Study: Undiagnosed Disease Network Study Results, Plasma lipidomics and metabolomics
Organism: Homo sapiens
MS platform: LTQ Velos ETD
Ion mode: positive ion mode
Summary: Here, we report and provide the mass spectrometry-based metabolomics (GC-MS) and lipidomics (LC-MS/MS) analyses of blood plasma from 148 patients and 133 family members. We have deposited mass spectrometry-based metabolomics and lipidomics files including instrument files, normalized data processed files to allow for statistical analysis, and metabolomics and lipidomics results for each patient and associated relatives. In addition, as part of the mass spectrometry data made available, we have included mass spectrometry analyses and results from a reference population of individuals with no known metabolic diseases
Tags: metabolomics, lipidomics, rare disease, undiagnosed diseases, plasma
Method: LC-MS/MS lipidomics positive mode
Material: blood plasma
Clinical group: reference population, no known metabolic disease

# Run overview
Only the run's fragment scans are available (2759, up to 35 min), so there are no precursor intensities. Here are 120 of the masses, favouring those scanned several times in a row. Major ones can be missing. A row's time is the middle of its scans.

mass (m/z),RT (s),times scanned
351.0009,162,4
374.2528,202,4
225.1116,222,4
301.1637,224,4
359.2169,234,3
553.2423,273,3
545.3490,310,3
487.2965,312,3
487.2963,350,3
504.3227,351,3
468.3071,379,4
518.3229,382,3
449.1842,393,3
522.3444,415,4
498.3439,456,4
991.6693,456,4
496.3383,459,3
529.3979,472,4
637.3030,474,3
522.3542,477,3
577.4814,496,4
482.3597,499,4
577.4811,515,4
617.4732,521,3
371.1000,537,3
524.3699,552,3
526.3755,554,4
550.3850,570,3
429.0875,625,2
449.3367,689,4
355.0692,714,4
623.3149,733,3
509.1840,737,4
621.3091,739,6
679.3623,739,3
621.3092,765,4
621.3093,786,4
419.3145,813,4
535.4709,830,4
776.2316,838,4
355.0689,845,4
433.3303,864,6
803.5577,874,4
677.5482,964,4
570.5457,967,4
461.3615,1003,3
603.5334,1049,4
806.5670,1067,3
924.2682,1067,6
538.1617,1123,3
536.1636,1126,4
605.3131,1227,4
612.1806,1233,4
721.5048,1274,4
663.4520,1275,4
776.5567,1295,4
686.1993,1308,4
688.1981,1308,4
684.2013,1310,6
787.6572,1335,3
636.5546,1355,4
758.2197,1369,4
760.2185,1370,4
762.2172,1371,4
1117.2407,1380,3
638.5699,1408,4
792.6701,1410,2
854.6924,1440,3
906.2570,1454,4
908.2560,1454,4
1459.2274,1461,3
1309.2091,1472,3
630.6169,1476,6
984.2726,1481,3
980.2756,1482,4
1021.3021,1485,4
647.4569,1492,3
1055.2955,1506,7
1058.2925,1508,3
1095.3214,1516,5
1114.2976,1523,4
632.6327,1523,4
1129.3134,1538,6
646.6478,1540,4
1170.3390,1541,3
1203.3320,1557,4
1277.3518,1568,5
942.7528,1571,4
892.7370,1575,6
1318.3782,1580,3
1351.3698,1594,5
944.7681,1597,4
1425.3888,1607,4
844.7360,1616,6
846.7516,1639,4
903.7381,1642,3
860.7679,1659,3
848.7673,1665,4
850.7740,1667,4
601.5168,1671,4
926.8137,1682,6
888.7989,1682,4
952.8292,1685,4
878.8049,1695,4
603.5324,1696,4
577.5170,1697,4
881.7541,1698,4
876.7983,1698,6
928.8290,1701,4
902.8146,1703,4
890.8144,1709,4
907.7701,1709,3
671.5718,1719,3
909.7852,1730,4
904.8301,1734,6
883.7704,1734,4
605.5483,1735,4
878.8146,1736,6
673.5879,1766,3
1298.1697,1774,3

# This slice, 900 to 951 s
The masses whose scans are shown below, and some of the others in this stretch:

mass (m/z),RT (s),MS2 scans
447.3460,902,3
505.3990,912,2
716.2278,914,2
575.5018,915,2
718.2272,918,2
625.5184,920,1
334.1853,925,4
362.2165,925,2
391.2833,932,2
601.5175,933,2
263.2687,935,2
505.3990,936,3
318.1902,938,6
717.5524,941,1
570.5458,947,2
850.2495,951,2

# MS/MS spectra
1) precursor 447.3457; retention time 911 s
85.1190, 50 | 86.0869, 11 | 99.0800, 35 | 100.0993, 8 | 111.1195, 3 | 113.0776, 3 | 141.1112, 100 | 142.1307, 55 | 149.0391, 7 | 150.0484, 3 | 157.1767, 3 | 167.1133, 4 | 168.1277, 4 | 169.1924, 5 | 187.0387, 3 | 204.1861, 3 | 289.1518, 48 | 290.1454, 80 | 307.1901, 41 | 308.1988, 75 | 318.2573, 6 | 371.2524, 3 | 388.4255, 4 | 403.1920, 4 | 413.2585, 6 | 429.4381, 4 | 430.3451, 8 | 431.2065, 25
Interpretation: Tentative composition C28H47O4+. Some main peaks are unassigned, so the spectrum may be mixed.

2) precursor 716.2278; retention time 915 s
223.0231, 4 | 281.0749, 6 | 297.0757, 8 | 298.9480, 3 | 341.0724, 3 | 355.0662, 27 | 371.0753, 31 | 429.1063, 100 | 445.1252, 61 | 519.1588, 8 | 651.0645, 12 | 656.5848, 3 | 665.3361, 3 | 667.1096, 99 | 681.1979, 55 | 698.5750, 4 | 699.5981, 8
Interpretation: Reads as siloxane background ion. A better scan would help confirm this. Confidence 0.93.

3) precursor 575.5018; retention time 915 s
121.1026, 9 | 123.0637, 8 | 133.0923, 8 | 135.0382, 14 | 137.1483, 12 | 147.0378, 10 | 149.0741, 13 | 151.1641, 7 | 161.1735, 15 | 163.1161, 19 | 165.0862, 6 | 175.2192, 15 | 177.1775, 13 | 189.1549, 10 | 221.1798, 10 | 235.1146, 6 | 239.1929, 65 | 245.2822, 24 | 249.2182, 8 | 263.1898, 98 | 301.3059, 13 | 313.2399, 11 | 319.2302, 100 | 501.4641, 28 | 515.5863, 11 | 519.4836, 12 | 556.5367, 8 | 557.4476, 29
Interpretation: Tentative composition C37H67O4+. A better scan would help confirm this.

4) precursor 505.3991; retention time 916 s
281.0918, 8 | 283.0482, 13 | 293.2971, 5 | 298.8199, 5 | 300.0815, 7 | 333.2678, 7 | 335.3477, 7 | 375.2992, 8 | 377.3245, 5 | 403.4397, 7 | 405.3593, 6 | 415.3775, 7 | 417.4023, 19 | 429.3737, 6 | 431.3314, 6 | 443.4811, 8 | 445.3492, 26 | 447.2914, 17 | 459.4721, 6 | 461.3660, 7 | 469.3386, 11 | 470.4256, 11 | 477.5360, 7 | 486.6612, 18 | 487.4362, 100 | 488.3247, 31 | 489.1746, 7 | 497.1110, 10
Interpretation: Tentative composition C30H53N2O4+. A better scan would help confirm this. Some main peaks are unassigned, so the spectrum may be mixed.

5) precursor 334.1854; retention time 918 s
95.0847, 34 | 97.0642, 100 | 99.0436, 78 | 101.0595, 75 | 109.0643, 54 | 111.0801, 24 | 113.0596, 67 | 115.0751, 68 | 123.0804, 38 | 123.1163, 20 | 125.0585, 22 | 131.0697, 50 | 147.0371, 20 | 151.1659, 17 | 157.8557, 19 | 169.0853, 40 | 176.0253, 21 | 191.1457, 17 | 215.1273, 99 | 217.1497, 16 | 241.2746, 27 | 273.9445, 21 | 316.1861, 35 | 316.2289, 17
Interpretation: Tentative composition C15H28NO7+. The call may need more than this one scan. Confidence 0.79.
Annotated peaks: 95.0847 C7H11+ | 97.0642 C6H9O+ | 99.0436 C5H7O2+ | 101.0595 C5H9O2+ | 109.0643 C7H9O+ | 111.0801 C7H11O+ | 113.0596 C6H9O2+ | 115.0751 C6H11O2+ | 123.0804 C8H11O+ | 123.1163 C9H15+ | 125.0585 C7H9O2+ | 131.0697 C6H11O3+ | 169.0853 C9H13O3+ | 215.1273 C11H19O4+

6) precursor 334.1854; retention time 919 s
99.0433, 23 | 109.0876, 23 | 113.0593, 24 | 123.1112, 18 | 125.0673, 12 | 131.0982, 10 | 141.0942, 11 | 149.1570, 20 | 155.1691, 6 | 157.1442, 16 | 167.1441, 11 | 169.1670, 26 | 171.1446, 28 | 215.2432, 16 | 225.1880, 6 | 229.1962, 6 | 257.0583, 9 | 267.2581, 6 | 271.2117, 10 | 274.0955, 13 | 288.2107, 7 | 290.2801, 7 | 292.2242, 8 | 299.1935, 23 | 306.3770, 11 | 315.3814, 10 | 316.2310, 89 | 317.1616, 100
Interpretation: Fragments with one fitting formula: 157.1442 C7H17N4+, 113.0593 C6H9O2+.

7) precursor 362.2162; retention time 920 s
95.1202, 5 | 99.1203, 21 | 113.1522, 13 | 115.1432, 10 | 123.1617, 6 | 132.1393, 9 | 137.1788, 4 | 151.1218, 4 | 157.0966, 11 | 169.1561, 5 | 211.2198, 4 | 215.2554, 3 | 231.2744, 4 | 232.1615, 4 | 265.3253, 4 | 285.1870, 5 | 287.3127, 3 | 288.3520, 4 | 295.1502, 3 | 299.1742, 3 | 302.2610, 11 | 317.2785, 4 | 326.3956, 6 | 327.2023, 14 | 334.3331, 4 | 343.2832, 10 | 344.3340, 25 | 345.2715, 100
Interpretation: Ion formula C17H32NO7+; adduct and structure open. A better scan would help confirm this. Some main peaks are unassigned, so the spectrum may be mixed.

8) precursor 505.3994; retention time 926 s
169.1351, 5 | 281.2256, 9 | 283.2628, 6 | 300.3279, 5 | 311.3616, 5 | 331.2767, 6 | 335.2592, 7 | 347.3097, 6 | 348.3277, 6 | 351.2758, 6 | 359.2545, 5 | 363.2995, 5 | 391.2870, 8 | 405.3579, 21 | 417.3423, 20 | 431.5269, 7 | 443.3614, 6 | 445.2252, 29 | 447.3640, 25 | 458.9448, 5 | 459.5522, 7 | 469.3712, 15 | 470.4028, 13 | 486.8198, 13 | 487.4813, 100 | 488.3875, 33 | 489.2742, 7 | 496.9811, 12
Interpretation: Tentative composition C30H53N2O4+. A better scan would help confirm this.

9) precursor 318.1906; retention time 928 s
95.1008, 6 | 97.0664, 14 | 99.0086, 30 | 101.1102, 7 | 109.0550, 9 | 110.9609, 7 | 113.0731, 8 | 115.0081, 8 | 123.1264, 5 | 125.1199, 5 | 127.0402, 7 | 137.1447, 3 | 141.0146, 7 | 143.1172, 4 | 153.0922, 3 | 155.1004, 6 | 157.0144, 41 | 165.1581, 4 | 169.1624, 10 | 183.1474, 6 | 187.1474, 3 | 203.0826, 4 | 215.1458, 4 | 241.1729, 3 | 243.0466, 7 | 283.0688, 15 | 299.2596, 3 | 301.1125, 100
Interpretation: Ion formula C15H28NO6+; adduct and structure open. A better scan would help confirm this. Some main peaks are unassigned, so the spectrum may be mixed.

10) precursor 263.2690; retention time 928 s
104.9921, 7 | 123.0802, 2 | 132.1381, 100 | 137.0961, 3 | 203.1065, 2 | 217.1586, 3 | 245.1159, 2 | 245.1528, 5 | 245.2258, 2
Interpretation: Tentative composition C14H35N2O2+. Confidence 0.74.
Annotated peaks: 132.1381 C7H18NO+

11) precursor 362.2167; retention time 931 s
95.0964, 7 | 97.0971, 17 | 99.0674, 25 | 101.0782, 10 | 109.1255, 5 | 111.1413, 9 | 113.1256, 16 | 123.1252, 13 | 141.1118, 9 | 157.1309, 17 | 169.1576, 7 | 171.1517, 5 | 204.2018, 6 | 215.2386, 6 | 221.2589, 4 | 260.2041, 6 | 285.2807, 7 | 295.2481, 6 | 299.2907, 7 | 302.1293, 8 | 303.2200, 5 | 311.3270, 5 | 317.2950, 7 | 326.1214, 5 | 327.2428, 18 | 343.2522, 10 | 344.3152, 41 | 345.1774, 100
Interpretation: Ion formula C17H32NO7+; adduct and structure open. A better scan would help confirm this.

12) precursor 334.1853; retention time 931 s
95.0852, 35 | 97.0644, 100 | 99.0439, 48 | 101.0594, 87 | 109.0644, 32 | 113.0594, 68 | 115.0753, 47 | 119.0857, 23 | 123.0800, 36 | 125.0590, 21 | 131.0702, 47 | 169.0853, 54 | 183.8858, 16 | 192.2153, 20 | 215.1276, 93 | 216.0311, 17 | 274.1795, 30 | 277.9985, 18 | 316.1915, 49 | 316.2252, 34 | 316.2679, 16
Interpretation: Tentative composition C15H28NO7+. The call may need more than this one scan. Confidence 0.79.
Annotated peaks: 95.0852 C7H11+ | 97.0644 C6H9O+ | 99.0439 C5H7O2+ | 101.0594 C5H9O2+ | 109.0644 C7H9O+ | 113.0594 C6H9O2+ | 115.0753 C6H11O2+ | 119.0857 C9H11+ | 123.0800 C8H11O+ | 125.0590 C7H9O2+ | 131.0702 C6H11O3+ | 169.0853 C9H13O3+ | 215.1276 C11H19O4+

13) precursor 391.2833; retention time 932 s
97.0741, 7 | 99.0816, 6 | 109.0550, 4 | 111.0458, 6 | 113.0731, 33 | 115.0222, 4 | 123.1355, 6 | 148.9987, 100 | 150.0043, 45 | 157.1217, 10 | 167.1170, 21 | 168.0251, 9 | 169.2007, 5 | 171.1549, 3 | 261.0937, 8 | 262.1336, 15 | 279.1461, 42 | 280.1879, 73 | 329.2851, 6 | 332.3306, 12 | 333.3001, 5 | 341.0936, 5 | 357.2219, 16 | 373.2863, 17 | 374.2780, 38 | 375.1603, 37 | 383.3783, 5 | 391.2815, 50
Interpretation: Tentative composition C24H39O4+. A better scan would help confirm this. Some main peaks are unassigned, so the spectrum may be mixed.

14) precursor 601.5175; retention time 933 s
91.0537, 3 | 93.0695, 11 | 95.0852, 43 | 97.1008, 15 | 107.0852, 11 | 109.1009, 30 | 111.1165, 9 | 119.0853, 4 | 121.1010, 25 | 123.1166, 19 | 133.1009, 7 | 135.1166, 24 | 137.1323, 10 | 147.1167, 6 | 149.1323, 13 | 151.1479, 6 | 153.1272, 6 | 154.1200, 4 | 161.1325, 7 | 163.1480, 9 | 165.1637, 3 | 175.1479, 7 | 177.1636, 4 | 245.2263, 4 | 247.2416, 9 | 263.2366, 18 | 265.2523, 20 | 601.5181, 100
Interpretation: C39H69O4+; most likely C39H70O5 as [M+H-H2O]+. No structure assigned. Confidence 0.84.
Annotated peaks: 91.0537 C7H7+ | 93.0695 C7H9+ | 95.0852 C7H11+ | 97.1008 C7H13+ | 107.0852 C8H11+ | 109.1009 C8H13+ | 111.1165 C8H15+ | 119.0853 C9H11+ | 121.1010 C9H13+ | 123.1166 C9H15+ | 133.1009 C10H13+ | 135.1166 C10H15+ | 137.1323 C10H17+ | 147.1167 C11H15+ | 149.1323 C11H17+ | 151.1479 C11H19+ | 153.1272 C10H17O+ | 161.1325 C12H17+ | 163.1480 C12H19+ | 165.1637 C12H21+ | 175.1479 C13H19+ | 177.1636 C13H21+ | 245.2263 C18H29+ | 247.2416 C18H31+ | 263.2366 C18H31O+ | 265.2523 C18H33O+ | 601.5181 precursor

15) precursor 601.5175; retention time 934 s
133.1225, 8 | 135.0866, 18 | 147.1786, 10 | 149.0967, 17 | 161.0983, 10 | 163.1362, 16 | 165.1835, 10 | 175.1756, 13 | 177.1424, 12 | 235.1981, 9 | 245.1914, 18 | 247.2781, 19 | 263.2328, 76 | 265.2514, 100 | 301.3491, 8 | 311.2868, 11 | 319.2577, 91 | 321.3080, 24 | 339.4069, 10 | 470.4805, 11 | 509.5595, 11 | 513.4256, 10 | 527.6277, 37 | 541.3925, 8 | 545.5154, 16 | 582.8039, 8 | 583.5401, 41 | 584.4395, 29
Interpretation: Tentative composition C39H69O4+.

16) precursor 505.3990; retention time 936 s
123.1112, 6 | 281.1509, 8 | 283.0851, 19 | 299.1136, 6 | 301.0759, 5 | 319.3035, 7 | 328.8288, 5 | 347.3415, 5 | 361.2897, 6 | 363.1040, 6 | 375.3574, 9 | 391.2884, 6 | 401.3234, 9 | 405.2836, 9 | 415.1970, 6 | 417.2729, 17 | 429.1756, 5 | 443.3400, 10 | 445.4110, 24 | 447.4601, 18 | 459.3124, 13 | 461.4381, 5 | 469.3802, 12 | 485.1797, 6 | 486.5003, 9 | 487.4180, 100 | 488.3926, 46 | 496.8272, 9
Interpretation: Tentative composition C30H53N2O4+. A better scan would help confirm this.

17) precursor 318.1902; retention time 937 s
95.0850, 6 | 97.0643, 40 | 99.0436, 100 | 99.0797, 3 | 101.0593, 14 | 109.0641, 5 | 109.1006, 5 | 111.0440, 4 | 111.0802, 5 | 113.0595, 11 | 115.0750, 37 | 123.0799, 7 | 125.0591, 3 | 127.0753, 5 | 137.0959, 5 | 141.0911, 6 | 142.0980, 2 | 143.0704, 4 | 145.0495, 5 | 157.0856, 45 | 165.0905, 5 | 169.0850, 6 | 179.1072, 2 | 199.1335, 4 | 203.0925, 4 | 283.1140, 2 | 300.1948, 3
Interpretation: C15H28NO6+; most likely C15H24O6 as [M+NH4]+. No structure assigned. Confidence 0.87.
Possible structures for C15H24O6 [M+NH4]+ (probability): CC=COC1C(C2COC(C)(C)O2)OC2OC(C)(C)OC21 11% | other 89%
Annotated peaks: 95.0850 C7H11+ | 97.0643 C6H9O+ | 99.0436 C5H7O2+ | 101.0593 C5H9O2+ | 109.0641 C7H9O+ | 109.1006 C8H13+ | 111.0802 C7H11O+ | 113.0595 C6H9O2+ | 115.0750 C6H11O2+ | 123.0799 C8H11O+ | 127.0753 C7H11O2+ | 137.0959 C9H13O+ | 141.0911 C8H13O2+ | 143.0704 C7H11O3+ | 145.0495 C6H9O4+ | 157.0856 C8H13O3+ | 165.0905 C10H13O2+ | 169.0850 C9H13O3+

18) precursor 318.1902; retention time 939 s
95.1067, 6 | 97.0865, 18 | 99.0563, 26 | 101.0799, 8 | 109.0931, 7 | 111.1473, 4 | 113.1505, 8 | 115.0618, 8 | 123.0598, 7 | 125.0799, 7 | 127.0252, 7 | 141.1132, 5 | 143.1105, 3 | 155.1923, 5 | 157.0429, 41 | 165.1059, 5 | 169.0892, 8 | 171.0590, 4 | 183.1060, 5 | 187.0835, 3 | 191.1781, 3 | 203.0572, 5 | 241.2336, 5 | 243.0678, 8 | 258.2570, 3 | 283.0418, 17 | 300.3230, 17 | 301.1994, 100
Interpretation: Ion formula C15H28NO6+; adduct and structure open. A better scan would help confirm this. Some main peaks are unassigned, so the spectrum may be mixed.

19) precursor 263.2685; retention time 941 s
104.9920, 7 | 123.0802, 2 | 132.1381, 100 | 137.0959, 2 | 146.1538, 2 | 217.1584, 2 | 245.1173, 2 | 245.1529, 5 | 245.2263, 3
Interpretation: Tentative composition C14H35N2O2+. Confidence 0.74.
Annotated peaks: 132.1381 C7H18NO+

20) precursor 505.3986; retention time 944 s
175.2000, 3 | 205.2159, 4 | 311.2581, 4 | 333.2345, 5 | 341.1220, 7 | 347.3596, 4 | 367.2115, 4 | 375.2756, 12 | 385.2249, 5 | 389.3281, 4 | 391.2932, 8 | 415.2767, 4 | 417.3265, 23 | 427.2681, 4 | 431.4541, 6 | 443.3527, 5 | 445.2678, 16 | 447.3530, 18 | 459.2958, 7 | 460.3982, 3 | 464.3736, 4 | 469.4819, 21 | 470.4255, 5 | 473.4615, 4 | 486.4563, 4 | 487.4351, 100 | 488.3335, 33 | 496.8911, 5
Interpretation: Tentative composition C30H53N2O4+. A better scan would help confirm this. Some main peaks are unassigned, so the spectrum may be mixed.

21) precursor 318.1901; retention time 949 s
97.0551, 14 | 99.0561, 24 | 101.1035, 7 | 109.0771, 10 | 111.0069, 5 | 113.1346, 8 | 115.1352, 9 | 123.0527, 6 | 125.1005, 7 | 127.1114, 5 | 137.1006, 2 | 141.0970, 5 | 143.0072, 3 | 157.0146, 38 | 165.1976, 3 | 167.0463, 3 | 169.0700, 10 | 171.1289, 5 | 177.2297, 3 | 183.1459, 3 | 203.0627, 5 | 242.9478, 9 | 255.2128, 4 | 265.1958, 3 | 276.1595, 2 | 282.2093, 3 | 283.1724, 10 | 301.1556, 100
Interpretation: Ion formula C15H28NO6+; adduct and structure open. A better scan would help confirm this. Some main peaks are unassigned, so the spectrum may be mixed.

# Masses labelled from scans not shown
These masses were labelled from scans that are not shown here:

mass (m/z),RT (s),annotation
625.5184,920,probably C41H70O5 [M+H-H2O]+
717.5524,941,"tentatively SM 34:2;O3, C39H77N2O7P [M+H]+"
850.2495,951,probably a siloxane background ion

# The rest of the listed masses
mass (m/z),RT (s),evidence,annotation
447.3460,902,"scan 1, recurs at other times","tentatively C28H47O4+ (the spectrum may be mixed) (perhaps background, or a peak's tail)"
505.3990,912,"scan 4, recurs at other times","tentatively C30H53N2O4+ (the spectrum may be mixed) (perhaps background, or a peak's tail)"
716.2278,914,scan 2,probably a siloxane background ion
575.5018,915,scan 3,tentatively C37H67O4+
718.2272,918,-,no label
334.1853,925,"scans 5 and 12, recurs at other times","tentatively C15H28NO7+ (perhaps background, or a peak's tail)"
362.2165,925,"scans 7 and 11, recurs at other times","probably C17H32NO7+ (the spectrum may be mixed) (perhaps background, or a peak's tail)"
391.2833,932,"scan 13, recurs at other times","tentatively C24H39O4+ (the spectrum may be mixed) (perhaps background, or a peak's tail)"
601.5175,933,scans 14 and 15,probably C39H70O5 [M+H-H2O]+
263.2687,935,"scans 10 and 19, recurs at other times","tentatively C14H35N2O2+ (perhaps background, or a peak's tail)"
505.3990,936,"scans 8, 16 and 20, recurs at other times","tentatively C30H53N2O4+ (perhaps background, or a peak's tail)"
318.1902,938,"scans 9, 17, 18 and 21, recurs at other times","probably C15H24O6 [M+NH4]+ (perhaps background, or a peak's tail)"
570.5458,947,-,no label